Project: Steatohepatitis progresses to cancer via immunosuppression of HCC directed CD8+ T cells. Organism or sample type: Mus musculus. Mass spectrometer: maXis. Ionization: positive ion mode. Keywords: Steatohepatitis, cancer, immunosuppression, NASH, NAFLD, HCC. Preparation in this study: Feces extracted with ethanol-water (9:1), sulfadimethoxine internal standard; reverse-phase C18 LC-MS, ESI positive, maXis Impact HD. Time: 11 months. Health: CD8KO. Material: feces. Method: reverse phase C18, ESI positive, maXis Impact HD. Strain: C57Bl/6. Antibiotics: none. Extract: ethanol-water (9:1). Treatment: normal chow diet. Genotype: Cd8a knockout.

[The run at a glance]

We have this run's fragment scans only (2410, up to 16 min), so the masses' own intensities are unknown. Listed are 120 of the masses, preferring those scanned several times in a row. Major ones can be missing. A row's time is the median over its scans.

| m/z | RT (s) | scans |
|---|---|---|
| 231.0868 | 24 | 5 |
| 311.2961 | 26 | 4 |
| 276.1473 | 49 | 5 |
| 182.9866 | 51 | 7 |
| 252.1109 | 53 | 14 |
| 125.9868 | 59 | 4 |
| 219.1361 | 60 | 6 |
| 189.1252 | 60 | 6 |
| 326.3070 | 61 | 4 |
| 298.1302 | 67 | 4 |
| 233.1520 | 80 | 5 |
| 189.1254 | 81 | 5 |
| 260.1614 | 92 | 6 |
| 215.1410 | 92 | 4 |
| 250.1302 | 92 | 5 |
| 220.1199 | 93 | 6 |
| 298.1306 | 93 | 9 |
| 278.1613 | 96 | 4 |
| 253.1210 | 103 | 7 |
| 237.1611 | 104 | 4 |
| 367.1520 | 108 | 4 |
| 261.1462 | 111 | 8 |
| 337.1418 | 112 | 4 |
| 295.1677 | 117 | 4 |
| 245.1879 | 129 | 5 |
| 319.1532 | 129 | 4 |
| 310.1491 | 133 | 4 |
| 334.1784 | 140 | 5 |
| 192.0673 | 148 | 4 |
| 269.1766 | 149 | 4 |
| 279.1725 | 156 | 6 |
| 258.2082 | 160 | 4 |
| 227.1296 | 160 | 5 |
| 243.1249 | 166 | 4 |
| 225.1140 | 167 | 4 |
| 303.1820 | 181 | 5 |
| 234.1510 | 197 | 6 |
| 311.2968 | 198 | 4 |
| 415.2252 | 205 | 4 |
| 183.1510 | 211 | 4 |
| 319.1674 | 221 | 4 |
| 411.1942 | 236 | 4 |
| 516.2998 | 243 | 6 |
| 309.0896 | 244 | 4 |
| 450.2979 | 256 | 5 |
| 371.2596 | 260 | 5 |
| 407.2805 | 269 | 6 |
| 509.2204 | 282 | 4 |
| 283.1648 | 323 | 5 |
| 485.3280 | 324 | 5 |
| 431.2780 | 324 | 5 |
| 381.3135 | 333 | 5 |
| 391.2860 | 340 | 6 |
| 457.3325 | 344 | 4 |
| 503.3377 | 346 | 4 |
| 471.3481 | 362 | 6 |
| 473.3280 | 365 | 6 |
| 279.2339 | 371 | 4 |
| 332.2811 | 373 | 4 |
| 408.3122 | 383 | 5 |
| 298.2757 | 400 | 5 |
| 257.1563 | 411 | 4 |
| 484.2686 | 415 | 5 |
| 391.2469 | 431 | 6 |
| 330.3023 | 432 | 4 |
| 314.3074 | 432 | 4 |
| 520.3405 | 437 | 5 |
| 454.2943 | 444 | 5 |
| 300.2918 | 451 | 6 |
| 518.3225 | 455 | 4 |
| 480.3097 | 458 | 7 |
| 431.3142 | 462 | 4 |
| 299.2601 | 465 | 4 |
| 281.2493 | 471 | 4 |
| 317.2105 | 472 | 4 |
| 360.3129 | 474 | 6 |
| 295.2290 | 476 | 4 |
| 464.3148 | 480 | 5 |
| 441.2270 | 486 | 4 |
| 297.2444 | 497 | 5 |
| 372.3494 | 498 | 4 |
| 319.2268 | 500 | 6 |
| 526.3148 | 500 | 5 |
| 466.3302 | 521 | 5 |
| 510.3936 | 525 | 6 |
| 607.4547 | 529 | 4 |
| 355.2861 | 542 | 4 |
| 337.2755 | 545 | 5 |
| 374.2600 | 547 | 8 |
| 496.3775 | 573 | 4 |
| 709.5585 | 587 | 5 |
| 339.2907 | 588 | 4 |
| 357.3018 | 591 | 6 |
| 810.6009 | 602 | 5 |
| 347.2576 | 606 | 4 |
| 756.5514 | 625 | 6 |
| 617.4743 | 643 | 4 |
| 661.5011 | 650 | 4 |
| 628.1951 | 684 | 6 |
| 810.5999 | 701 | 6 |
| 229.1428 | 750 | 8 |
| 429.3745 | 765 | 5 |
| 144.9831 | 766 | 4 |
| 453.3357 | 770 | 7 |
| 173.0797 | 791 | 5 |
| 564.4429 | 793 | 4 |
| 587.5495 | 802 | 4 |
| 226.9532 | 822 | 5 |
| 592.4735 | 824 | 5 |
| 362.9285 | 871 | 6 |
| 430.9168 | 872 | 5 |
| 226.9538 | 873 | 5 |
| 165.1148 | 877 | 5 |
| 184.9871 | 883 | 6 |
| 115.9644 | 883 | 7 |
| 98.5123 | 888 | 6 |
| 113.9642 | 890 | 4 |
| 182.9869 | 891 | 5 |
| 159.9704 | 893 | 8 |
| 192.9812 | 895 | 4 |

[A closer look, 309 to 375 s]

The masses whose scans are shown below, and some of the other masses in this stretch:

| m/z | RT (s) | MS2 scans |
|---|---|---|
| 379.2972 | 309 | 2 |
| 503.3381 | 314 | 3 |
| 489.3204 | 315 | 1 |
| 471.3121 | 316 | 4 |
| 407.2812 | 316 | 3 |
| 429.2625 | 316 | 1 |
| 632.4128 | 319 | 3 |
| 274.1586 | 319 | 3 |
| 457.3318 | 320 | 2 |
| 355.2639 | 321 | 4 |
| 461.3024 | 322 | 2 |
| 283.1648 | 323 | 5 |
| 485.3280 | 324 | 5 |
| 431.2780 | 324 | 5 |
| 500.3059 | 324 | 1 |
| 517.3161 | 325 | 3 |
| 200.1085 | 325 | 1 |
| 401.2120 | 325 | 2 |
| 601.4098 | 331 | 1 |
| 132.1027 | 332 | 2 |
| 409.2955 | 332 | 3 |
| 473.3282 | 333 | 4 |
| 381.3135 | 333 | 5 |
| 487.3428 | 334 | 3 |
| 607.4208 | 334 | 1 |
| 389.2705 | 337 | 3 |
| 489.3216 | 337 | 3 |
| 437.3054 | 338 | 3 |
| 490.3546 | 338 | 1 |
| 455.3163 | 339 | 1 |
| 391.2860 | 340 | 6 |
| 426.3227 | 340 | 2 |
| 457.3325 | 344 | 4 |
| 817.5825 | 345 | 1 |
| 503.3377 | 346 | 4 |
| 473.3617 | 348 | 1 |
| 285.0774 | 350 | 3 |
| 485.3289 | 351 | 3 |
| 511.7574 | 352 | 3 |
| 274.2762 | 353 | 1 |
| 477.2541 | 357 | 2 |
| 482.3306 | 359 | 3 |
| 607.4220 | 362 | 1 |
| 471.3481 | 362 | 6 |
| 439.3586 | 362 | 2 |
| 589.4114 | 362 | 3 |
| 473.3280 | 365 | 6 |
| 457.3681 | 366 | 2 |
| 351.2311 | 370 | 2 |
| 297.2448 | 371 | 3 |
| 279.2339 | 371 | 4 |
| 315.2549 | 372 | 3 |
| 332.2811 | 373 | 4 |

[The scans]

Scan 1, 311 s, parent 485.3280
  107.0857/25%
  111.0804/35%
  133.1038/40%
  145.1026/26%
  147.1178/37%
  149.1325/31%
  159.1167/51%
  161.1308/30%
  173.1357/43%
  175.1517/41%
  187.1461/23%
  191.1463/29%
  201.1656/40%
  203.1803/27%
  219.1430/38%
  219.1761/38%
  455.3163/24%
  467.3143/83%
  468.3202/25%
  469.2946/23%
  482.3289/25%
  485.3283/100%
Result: The ion is C30H45O5+.
Assigned peaks:
  107.0857 C8H11+
  111.0804 C7H11O+
  145.1026 C11H13+
  147.1178 C11H15+
  149.1325 C11H17+
  159.1167 C12H15+
  201.1656 C15H21+
  203.1803 C15H23+
  219.1761 C15H23O+
  455.3163 C29H43O4+
  467.3143 C30H43O4+
  469.2946 C29H41O5+
  485.3283 C30H45O5+ (precursor)

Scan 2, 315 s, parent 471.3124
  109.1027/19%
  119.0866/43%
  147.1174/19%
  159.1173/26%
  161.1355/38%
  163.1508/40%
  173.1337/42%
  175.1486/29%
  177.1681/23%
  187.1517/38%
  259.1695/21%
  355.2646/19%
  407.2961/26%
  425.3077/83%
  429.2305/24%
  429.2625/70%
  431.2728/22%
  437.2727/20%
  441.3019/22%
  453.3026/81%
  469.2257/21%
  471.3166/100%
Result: The ion is C29H43O5+.
Assigned peaks:
  109.1027 C8H13+
  119.0866 C9H11+
  147.1174 C11H15+
  159.1173 C12H15+
  173.1337 C13H17+
  175.1486 C13H19+
  259.1695 C17H23O2+
  355.2646 C24H35O2+
  407.2961 C28H39O2+
  425.3077 C28H41O3+
  429.2625 C26H37O5+
  437.2727 C28H37O4+
  441.3019 C28H41O4+
  453.3026 C29H41O4+
  471.3166 C29H43O5+ (precursor)

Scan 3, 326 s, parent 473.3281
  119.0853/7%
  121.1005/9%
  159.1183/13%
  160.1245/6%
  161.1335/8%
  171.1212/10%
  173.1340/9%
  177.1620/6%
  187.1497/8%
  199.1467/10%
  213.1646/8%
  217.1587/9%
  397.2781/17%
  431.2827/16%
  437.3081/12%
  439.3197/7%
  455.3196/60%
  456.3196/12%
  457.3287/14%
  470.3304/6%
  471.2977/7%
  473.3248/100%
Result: The ion is C29H45O5+.
Assigned peaks:
  119.0853 C9H11+
  121.1005 C9H13+
  159.1183 C12H15+
  161.1335 C12H17+
  173.1340 C13H17+
  187.1497 C14H19+
  199.1467 C15H19+
  213.1646 C16H21+
  217.1587 C15H21O+
  397.2781 C26H37O3+
  431.2827 C26H39O5+
  437.3081 C29H41O3+
  455.3196 C29H43O4+
  473.3248 C29H45O5+ (precursor)

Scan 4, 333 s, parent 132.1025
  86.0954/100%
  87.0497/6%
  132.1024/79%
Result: C6H14NO2+; most likely C6H13NO2 as [M+H]+. No structure assigned.
Assigned peaks:
  86.0954 C5H12N+
  132.1024 C6H14NO2+ (precursor)
Ranked candidates for C6H13NO2 [M+H]+:
  2-(propylamino)propanoic acid, CCCNC(C)C(=O)O (7%)
  Leucine, CC(C)CC(N)C(=O)O (7%)
  not listed (86%)

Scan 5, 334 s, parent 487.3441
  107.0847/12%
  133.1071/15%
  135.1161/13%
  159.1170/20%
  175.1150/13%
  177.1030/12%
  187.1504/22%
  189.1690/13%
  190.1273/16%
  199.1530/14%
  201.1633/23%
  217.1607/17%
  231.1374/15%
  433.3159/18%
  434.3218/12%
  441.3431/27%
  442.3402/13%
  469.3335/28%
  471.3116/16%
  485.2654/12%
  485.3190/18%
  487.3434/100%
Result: The ion is C30H47O5+.
Assigned peaks:
  107.0847 C8H11+
  135.1161 C10H15+
  159.1170 C12H15+
  187.1504 C14H19+
  201.1633 C15H21+
  217.1607 C15H21O+
  231.1374 C15H19O2+
  433.3159 C30H41O2+
  441.3431 C29H45O3+
  469.3335 C30H45O4+
  471.3116 C29H43O5+
  487.3434 C30H47O5+ (precursor)
Ranked candidates for C30H46O5 [M+H]+:
  Quillaic acid, CC1(C)CCC2(C(=O)O)C(O)CC3(C)C(=CCC4C5(C)CCC(O)C(C)(C=O)C5CCC43C)C2C1 (10%)
  CC1(C)CC2C3=CCC4C5(C)CCC(O)C(C)(C)C5C(O)CC4(C)C3(C)CC(O)C23CC1OC3=O (4%)
  not listed (86%)

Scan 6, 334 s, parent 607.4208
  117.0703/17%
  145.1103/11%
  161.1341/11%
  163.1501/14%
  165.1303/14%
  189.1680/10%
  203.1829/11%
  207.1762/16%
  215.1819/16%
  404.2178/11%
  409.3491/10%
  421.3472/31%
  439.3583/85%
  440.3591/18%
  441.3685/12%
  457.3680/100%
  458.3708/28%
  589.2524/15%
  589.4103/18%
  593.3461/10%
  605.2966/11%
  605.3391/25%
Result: The ion is C35H59O8+.
Assigned peaks:
  117.0703 C9H9+
  161.1341 C12H17+
  163.1501 C12H19+
  207.1762 C14H23O+
  215.1819 C16H23+
  409.3491 C29H45O+
  439.3583 C30H47O2+
  457.3680 C30H49O3+
  589.4103 C35H57O7+
Ranked candidates for C35H58O8 [M+H]+:
  CC1(C)CC2C3=CCC4C5(C)CCC(O)C(C)(CO)C5CCC4(C)C3(C)CCC2(C)C(OC2OCC(O)C(O)C2O)C1O (19%)
  CC1(C)CC2C3=CCC4C5(C)CCC(O)C(C)(C)C5CCC4(C)C3(C)CCC2(COC2OCC(O)C(O)C2O)C(O)C1O (8%)
  CC1(C)CC2C3=CCC4C5(C)CCC(O)C(C)(CO)C5CCC4(C)C3(C)CCC2(C)C(O)C1OC1OCC(O)C(O)C1O (5%)
  not listed (68%)

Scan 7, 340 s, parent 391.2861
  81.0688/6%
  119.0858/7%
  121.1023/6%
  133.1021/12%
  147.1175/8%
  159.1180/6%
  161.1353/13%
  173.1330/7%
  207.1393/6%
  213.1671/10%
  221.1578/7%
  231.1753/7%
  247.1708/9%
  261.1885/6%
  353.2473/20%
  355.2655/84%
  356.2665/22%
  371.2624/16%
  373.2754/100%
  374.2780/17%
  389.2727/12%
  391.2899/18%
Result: The ion is C24H39O4+. Likely class: Steroids and steroid derivatives.
Assigned peaks:
  81.0688 C6H9+
  119.0858 C9H11+
  121.1023 C9H13+
  133.1021 C10H13+
  147.1175 C11H15+
  159.1180 C12H15+
  173.1330 C13H17+
  207.1393 C13H19O2+
  231.1753 C16H23O+
  247.1708 C16H23O2+
  261.1885 C17H25O2+
  355.2655 C24H35O2+
  373.2754 C24H37O3+
  391.2899 C24H39O4+ (precursor)

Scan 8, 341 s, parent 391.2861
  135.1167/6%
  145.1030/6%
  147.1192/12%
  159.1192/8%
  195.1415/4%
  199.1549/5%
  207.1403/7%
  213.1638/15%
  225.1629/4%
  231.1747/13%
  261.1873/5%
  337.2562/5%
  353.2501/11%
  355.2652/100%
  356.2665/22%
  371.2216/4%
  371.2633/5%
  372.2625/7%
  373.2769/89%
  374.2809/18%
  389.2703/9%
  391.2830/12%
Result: The ion is C24H39O4+.
Assigned peaks:
  135.1167 C10H15+
  145.1030 C11H13+
  147.1192 C11H15+
  159.1192 C12H15+
  207.1403 C13H19O2+
  213.1638 C16H21+
  231.1747 C16H23O+
  261.1873 C17H25O2+
  337.2562 C24H33O+
  355.2652 C24H35O2+
  373.2769 C24H37O3+
  391.2830 C24H39O4+ (precursor)

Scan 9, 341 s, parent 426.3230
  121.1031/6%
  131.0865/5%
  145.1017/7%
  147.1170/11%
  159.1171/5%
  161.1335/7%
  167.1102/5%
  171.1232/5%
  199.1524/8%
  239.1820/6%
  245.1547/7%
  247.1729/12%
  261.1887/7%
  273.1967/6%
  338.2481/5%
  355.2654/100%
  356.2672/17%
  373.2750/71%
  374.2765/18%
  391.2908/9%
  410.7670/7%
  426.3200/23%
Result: cholic acid, CC(CCC(=O)O)C1CCC2C3C(O)CC4CC(O)CCC4(C)C3CC(O)C12C or a close isomer (C24H40O5, [M+NH4]+).
Assigned peaks:
  121.1031 C9H13+
  131.0865 C10H11+
  145.1017 C11H13+
  147.1170 C11H15+
  159.1171 C12H15+
  161.1335 C12H17+
  338.2481 C23H32NO+
  355.2654 C24H35O2+
  373.2750 C24H37O3+
  426.3200 C24H44NO5+ (precursor)
Ranked candidates for C24H40O5 [M+NH4]+:
  cholic acid, CC(CCC(=O)O)C1CCC2C3C(O)CC4CC(O)CCC4(C)C3CC(O)C12C (43%)
  Muricholic acid, CC(CCC(=O)O)C1CCC2C3C(O)C(O)C4CC(O)CCC4(C)C3CCC12C (10%)
  CC(CCC(=O)O)C1C(O)CC2C3C(O)CC4CCCCC4(C)C3CC(O)C21C (7%)
  CC(CCC(=O)O)C1CC(O)C2C3CCC4CC(O)CCC4(C)C3C(O)CC12C (5%)
  1,3,12-Trihydroxycholan-24-oic acid, CC(CCC(=O)O)C1CCC2C3CCC4CC(O)CC(O)C4(C)C3CC(O)C12C (4%)
  not listed (31%)

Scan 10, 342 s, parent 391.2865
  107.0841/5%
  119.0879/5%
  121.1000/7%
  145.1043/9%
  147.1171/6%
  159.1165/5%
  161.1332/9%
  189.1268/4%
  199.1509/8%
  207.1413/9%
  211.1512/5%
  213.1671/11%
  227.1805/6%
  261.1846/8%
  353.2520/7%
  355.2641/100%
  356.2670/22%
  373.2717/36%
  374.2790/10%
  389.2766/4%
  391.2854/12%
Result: Comes out with scan 9, and the two masses fit one molecule, C24H40O5, as [M+NH4]+ there and [M+H-H2O]+ here. So this ion is probably C24H39O4+.
Assigned peaks:
  107.0841 C8H11+
  121.1000 C9H13+
  147.1171 C11H15+
  159.1165 C12H15+
  161.1332 C12H17+
  189.1268 C13H17O+
  199.1509 C15H19+
  211.1512 C16H19+
  227.1805 C17H23+
  261.1846 C17H25O2+
  355.2641 C24H35O2+
  373.2717 C24H37O3+
  391.2854 C24H39O4+ (precursor)

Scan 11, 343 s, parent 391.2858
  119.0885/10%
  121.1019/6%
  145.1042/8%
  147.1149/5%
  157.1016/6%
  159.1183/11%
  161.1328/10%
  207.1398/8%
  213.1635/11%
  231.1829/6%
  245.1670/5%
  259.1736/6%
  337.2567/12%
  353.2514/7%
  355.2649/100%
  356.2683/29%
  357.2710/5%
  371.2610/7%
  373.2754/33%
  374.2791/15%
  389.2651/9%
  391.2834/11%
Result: Comes out with scan 9, and together they fit one molecule, C24H40O5, as [M+NH4]+ there and [M+H-H2O]+ here. That would make the ion C24H39O4+.
Assigned peaks:
  121.1019 C9H13+
  157.1016 C12H13+
  159.1183 C12H15+
  161.1328 C12H17+
  207.1398 C13H19O2+
  213.1635 C16H21+
  337.2567 C24H33O+
  355.2649 C24H35O2+
  373.2754 C24H37O3+
  391.2834 C24H39O4+ (precursor)

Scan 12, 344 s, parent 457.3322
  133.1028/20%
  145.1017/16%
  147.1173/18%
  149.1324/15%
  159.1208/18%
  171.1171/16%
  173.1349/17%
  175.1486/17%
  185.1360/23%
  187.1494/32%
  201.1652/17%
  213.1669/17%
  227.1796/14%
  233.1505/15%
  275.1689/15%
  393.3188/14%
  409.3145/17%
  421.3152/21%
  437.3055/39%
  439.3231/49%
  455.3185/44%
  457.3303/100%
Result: The ion is C29H45O4+.
Assigned peaks:
  133.1028 C10H13+
  145.1017 C11H13+
  147.1173 C11H15+
  149.1324 C11H17+
  171.1171 C13H15+
  173.1349 C13H17+
  175.1486 C13H19+
  187.1494 C14H19+
  201.1652 C15H21+
  213.1669 C16H21+
  227.1796 C17H23+
  393.3188 C28H41O+
  409.3145 C28H41O2+
  421.3152 C29H41O2+
  439.3231 C29H43O3+
  457.3303 C29H45O4+ (precursor)

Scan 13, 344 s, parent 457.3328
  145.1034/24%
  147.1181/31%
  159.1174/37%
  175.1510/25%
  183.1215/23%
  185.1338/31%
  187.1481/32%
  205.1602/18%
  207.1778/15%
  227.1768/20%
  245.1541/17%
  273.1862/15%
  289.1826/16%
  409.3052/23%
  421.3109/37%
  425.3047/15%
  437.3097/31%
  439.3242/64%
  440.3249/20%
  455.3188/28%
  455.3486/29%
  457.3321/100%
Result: The ion is C29H45O4+.
Assigned peaks:
  145.1034 C11H13+
  147.1181 C11H15+
  159.1174 C12H15+
  185.1338 C14H17+
  187.1481 C14H19+
  205.1602 C14H21O+
  245.1541 C16H21O2+
  273.1862 C18H25O2+
  289.1826 C18H25O3+
  421.3109 C29H41O2+
  425.3047 C28H41O3+
  439.3242 C29H43O3+
  457.3321 C29H45O4+ (precursor)

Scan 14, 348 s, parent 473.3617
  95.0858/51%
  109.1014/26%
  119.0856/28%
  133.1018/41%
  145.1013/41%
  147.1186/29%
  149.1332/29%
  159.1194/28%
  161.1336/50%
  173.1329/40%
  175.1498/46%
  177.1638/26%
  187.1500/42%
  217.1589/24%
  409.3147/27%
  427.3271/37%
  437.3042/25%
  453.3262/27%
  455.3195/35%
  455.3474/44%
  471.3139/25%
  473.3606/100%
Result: The ion is C30H49O4+.
Assigned peaks:
  95.0858 C7H11+
  109.1014 C8H13+
  119.0856 C9H11+
  133.1018 C10H13+
  145.1013 C11H13+
  147.1186 C11H15+
  149.1332 C11H17+
  161.1336 C12H17+
  173.1329 C13H17+
  175.1498 C13H19+
  177.1638 C13H21+
  187.1500 C14H19+
  217.1589 C15H21O+
  409.3147 C28H41O2+
  427.3271 C28H43O3+
  473.3606 C30H49O4+ (precursor)

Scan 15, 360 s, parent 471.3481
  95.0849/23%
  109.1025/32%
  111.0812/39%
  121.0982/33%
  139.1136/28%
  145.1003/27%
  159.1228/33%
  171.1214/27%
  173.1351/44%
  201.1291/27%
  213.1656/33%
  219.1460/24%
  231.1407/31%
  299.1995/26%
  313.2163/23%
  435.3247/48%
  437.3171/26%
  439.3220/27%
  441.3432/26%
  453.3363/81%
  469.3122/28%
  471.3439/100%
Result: The ion is C30H47O4+.
Assigned peaks:
  95.0849 C7H11+
  109.1025 C8H13+
  111.0812 C7H11O+
  139.1136 C9H15O+
  145.1003 C11H13+
  173.1351 C13H17+
  201.1291 C14H17O+
  213.1656 C16H21+
  231.1407 C15H19O2+
  299.1995 C20H27O2+
  313.2163 C21H29O2+
  435.3247 C30H43O2+
  439.3220 C29H43O3+
  453.3363 C30H45O3+
  471.3439 C30H47O4+ (precursor)

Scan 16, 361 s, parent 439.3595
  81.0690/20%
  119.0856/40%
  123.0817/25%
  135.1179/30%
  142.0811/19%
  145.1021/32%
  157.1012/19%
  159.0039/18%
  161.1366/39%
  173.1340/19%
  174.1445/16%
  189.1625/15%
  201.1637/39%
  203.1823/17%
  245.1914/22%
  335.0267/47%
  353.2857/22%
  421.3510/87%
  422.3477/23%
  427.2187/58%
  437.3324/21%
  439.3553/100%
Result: The ion is C30H47O2+.
Assigned peaks:
  81.0690 C6H9+
  119.0856 C9H11+
  123.0817 C8H11O+
  135.1179 C10H15+
  145.1021 C11H13+
  157.1012 C12H13+
  173.1340 C13H17+
  189.1625 C14H21+
  201.1637 C15H21+
  203.1823 C15H23+
  245.1914 C17H25O+
  353.2857 C25H37O+
  421.3510 C30H45O+
  439.3553 C30H47O2+ (precursor)

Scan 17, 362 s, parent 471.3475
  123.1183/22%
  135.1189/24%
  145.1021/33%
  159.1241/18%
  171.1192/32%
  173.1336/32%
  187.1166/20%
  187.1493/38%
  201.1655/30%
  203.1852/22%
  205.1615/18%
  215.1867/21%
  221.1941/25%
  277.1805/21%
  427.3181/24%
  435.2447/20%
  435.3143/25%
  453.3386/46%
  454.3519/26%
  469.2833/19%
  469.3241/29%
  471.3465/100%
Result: The ion is C30H47O4+.
Assigned peaks:
  123.1183 C9H15+
  135.1189 C10H15+
  145.1021 C11H13+
  171.1192 C13H15+
  173.1336 C13H17+
  187.1493 C14H19+
  201.1655 C15H21+
  205.1615 C14H21O+
  277.1805 C17H25O3+
  427.3181 C28H43O3+
  453.3386 C30H45O3+
  471.3465 C30H47O4+ (precursor)

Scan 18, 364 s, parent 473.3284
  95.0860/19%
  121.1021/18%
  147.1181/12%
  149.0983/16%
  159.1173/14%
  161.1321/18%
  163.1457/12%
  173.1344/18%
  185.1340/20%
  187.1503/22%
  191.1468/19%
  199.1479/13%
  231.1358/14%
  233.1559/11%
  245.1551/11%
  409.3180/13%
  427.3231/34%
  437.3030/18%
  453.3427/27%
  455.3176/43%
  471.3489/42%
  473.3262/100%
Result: The ion is C29H45O5+.
Assigned peaks:
  95.0860 C7H11+
  121.1021 C9H13+
  147.1181 C11H15+
  149.0983 C10H13O+
  159.1173 C12H15+
  161.1321 C12H17+
  173.1344 C13H17+
  185.1340 C14H17+
  187.1503 C14H19+
  199.1479 C15H19+
  233.1559 C15H21O2+
  245.1551 C16H21O2+
  427.3231 C28H43O3+
  437.3030 C29H41O3+
  455.3176 C29H43O4+
  473.3262 C29H45O5+ (precursor)

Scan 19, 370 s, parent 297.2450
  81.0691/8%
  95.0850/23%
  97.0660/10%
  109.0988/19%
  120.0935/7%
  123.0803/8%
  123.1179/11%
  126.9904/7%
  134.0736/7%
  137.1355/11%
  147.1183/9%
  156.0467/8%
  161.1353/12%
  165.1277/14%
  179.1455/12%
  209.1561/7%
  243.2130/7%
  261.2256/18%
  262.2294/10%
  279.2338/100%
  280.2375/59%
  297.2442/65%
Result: The ion is C18H33O3+.
Assigned peaks:
  81.0691 C6H9+
  95.0850 C7H11+
  97.0660 C6H9O+
  123.0803 C8H11O+
  123.1179 C9H15+
  147.1183 C11H15+
  165.1277 C11H17O+
  179.1455 C12H19O+
  209.1561 C13H21O2+
  243.2130 C18H27+
  279.2338 C18H31O2+
  297.2442 C18H33O3+ (precursor)

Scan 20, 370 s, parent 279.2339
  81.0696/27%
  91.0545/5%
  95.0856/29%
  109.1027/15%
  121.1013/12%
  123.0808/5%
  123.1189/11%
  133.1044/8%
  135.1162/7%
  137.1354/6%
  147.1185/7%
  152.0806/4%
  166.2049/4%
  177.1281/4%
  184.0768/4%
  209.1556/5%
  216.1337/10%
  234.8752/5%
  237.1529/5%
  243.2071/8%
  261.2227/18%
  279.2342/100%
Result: The ion is C18H31O2+. Possibly formed in the source.
Assigned peaks:
  81.0696 C6H9+
  91.0545 C7H7+
  95.0856 C7H11+
  109.1027 C8H13+
  121.1013 C9H13+
  123.0808 C8H11O+
  123.1189 C9H15+
  135.1162 C10H15+
  147.1185 C11H15+
  177.1281 C12H17O+
  209.1556 C13H21O2+
  261.2227 C18H29O+
  279.2342 C18H31O2+ (precursor)

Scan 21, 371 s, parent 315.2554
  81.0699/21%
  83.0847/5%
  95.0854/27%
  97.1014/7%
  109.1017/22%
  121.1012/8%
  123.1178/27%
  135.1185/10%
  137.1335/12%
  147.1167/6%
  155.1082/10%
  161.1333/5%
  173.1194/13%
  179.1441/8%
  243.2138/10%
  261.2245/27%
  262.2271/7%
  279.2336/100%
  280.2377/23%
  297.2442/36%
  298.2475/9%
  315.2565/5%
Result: The ion is C18H35O4+.
Assigned peaks:
  81.0699 C6H9+
  83.0847 C6H11+
  95.0854 C7H11+
  97.1014 C7H13+
  109.1017 C8H13+
  121.1012 C9H13+
  123.1178 C9H15+
  135.1185 C10H15+
  137.1335 C10H17+
  147.1167 C11H15+
  155.1082 C9H15O2+
  161.1333 C12H17+
  173.1194 C9H17O3+
  243.2138 C18H27+
  261.2245 C18H29O+
  279.2336 C18H31O2+
  297.2442 C18H33O3+
  315.2565 C18H35O4+ (precursor)

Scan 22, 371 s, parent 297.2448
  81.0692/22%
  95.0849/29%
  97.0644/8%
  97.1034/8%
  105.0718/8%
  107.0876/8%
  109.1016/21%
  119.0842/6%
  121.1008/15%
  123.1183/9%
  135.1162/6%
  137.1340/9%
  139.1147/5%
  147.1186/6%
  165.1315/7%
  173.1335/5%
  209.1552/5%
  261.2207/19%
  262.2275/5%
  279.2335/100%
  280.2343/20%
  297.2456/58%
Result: The ion is C18H33O3+.
Assigned peaks:
  81.0692 C6H9+
  95.0849 C7H11+
  97.0644 C6H9O+
  97.1034 C7H13+
  105.0718 C8H9+
  107.0876 C8H11+
  109.1016 C8H13+
  119.0842 C9H11+
  121.1008 C9H13+
  123.1183 C9H15+
  135.1162 C10H15+
  137.1340 C10H17+
  147.1186 C11H15+
  209.1552 C13H21O2+
  261.2207 C18H29O+
  279.2335 C18H31O2+
  297.2456 C18H33O3+ (precursor)

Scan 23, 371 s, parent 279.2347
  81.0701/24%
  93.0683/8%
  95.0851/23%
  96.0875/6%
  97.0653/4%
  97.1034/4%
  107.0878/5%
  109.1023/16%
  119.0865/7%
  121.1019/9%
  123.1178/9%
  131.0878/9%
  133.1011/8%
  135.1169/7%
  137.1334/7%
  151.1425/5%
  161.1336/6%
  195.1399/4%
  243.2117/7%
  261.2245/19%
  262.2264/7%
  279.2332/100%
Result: The ion is C18H31O2+. Likely class: Fatty Acyls. Possibly formed in the source.
Assigned peaks:
  81.0701 C6H9+
  93.0683 C7H9+
  95.0851 C7H11+
  97.0653 C6H9O+
  97.1034 C7H13+
  107.0878 C8H11+
  109.1023 C8H13+
  119.0865 C9H11+
  121.1019 C9H13+
  123.1178 C9H15+
  131.0878 C10H11+
  133.1011 C10H13+
  135.1169 C10H15+
  137.1334 C10H17+
  161.1336 C12H17+
  195.1399 C12H19O2+
  243.2117 C18H27+
  261.2245 C18H29O+
  279.2332 C18H31O2+ (precursor)

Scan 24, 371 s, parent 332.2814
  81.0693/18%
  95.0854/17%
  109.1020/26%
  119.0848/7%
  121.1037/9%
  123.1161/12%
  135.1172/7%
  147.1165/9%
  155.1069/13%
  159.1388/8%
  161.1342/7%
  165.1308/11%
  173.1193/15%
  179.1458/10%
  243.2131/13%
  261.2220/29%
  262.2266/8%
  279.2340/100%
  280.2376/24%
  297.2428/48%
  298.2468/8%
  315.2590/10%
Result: C18H38NO4+; most likely C18H34O4 as [M+NH4]+. No structure assigned.
Assigned peaks:
  81.0693 C6H9+
  95.0854 C7H11+
  109.1020 C8H13+
  119.0848 C9H11+
  123.1161 C9H15+
  135.1172 C10H15+
  147.1165 C11H15+
  155.1069 C9H15O2+
  159.1388 C9H19O2+
  161.1342 C12H17+
  173.1193 C9H17O3+
  179.1458 C12H19O+
  243.2131 C18H27+
  261.2220 C18H29O+
  279.2340 C18H31O2+
  297.2428 C18H33O3+

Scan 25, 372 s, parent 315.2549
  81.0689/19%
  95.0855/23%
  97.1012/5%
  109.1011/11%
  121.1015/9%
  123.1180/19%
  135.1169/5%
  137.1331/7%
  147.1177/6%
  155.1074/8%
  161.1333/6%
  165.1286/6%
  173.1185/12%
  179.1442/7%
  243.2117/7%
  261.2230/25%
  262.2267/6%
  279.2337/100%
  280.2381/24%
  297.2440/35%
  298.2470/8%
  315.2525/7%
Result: Comes out with scan 24, and the two masses fit one molecule, C18H34O4, as [M+NH4]+ there and [M+H]+ here. That would make the ion C18H35O4+.
Assigned peaks:
  81.0689 C6H9+
  95.0855 C7H11+
  97.1012 C7H13+
  109.1011 C8H13+
  121.1015 C9H13+
  123.1180 C9H15+
  135.1169 C10H15+
  137.1331 C10H17+
  147.1177 C11H15+
  155.1074 C9H15O2+
  161.1333 C12H17+
  165.1286 C11H17O+
  173.1185 C9H17O3+
  243.2117 C18H27+
  261.2230 C18H29O+
  279.2337 C18H31O2+
  297.2440 C18H33O3+
  315.2525 C18H35O4+ (precursor)

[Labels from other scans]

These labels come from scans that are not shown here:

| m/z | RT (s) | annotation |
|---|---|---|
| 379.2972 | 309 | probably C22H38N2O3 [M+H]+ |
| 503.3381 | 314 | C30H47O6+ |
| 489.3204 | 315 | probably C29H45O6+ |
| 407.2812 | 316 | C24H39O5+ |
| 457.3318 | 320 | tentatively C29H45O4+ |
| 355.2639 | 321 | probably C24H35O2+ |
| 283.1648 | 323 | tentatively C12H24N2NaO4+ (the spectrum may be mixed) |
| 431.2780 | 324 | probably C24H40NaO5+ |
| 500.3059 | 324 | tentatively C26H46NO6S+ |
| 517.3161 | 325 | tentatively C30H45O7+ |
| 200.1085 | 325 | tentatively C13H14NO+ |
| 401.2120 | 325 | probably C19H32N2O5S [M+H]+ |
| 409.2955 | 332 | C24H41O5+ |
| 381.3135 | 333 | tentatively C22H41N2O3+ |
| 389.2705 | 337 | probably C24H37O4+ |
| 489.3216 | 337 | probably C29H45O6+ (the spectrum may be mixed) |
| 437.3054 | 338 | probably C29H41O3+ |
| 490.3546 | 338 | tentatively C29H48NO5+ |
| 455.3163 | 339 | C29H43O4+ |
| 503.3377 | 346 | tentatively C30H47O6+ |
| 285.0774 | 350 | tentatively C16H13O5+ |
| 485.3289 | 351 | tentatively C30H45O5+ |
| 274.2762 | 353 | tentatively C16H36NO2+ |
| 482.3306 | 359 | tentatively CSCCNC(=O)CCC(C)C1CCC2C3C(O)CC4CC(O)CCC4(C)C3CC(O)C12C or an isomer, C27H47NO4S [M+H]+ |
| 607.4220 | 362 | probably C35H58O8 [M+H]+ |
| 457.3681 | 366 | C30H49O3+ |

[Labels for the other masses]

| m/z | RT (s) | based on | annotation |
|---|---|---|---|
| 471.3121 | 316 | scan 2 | C29H43O5+ |
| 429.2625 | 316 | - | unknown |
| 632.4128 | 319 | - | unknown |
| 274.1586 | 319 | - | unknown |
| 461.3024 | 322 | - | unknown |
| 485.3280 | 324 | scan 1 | C30H45O5+ |
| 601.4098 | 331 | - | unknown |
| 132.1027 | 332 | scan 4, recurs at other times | probably C6H13NO2 [M+H]+ (perhaps background, or a peak's tail) |
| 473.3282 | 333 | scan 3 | C29H45O5+ |
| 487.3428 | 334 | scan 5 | C30H47O5+ |
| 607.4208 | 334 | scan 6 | C35H59O8+ |
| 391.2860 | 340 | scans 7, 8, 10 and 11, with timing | probably [M+H-H2O]+ of the molecule that gives 426.3227 (cholic acid or an isomer) |
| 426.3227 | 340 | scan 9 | cholic acid or an isomer, C24H40O5 [M+NH4]+ |
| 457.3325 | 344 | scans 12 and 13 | C29H45O4+ |
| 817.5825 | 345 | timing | probably [2M+H]+ of the molecule that gives 426.3227 (cholic acid or an isomer) |
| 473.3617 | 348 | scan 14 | C30H49O4+ |
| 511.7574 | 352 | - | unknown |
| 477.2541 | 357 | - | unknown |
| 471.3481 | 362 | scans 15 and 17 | C30H47O4+ |
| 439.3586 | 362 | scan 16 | C30H47O2+ |
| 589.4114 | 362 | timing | probably [M+H-H2O]+ of the molecule that gives 607.4220 (C35H58O8) |
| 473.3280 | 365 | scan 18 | C29H45O5+ |
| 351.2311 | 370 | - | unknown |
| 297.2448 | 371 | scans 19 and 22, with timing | probably [M+H-H2O]+ of the molecule that gives 332.2811 (C18H34O4) |
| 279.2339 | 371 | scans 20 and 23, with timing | probably [M+H-2H2O]+ of the molecule that gives 332.2811 (C18H34O4) |
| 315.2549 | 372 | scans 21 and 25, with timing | probably [M+H]+ of the molecule that gives 332.2811 (C18H34O4) |
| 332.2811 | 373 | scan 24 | probably C18H34O4 [M+NH4]+ |

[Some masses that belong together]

- At 340 s, 3 masses probably come from one molecule, cholic acid or an isomer (C24H40O5): 426.3227 [M+NH4]+, 391.2860 [M+H-H2O]+ and 817.5825 [2M+H]+.
- At 362 s, 2 masses probably come from one molecule, C35H58O8: 607.4220 [M+H]+ and 589.4114 [M+H-H2O]+.
- At 373 s, 4 masses probably come from one molecule, C18H34O4: 332.2811 [M+NH4]+, 315.2549 [M+H]+, 297.2448 [M+H-H2O]+ and 279.2339 [M+H-2H2O]+.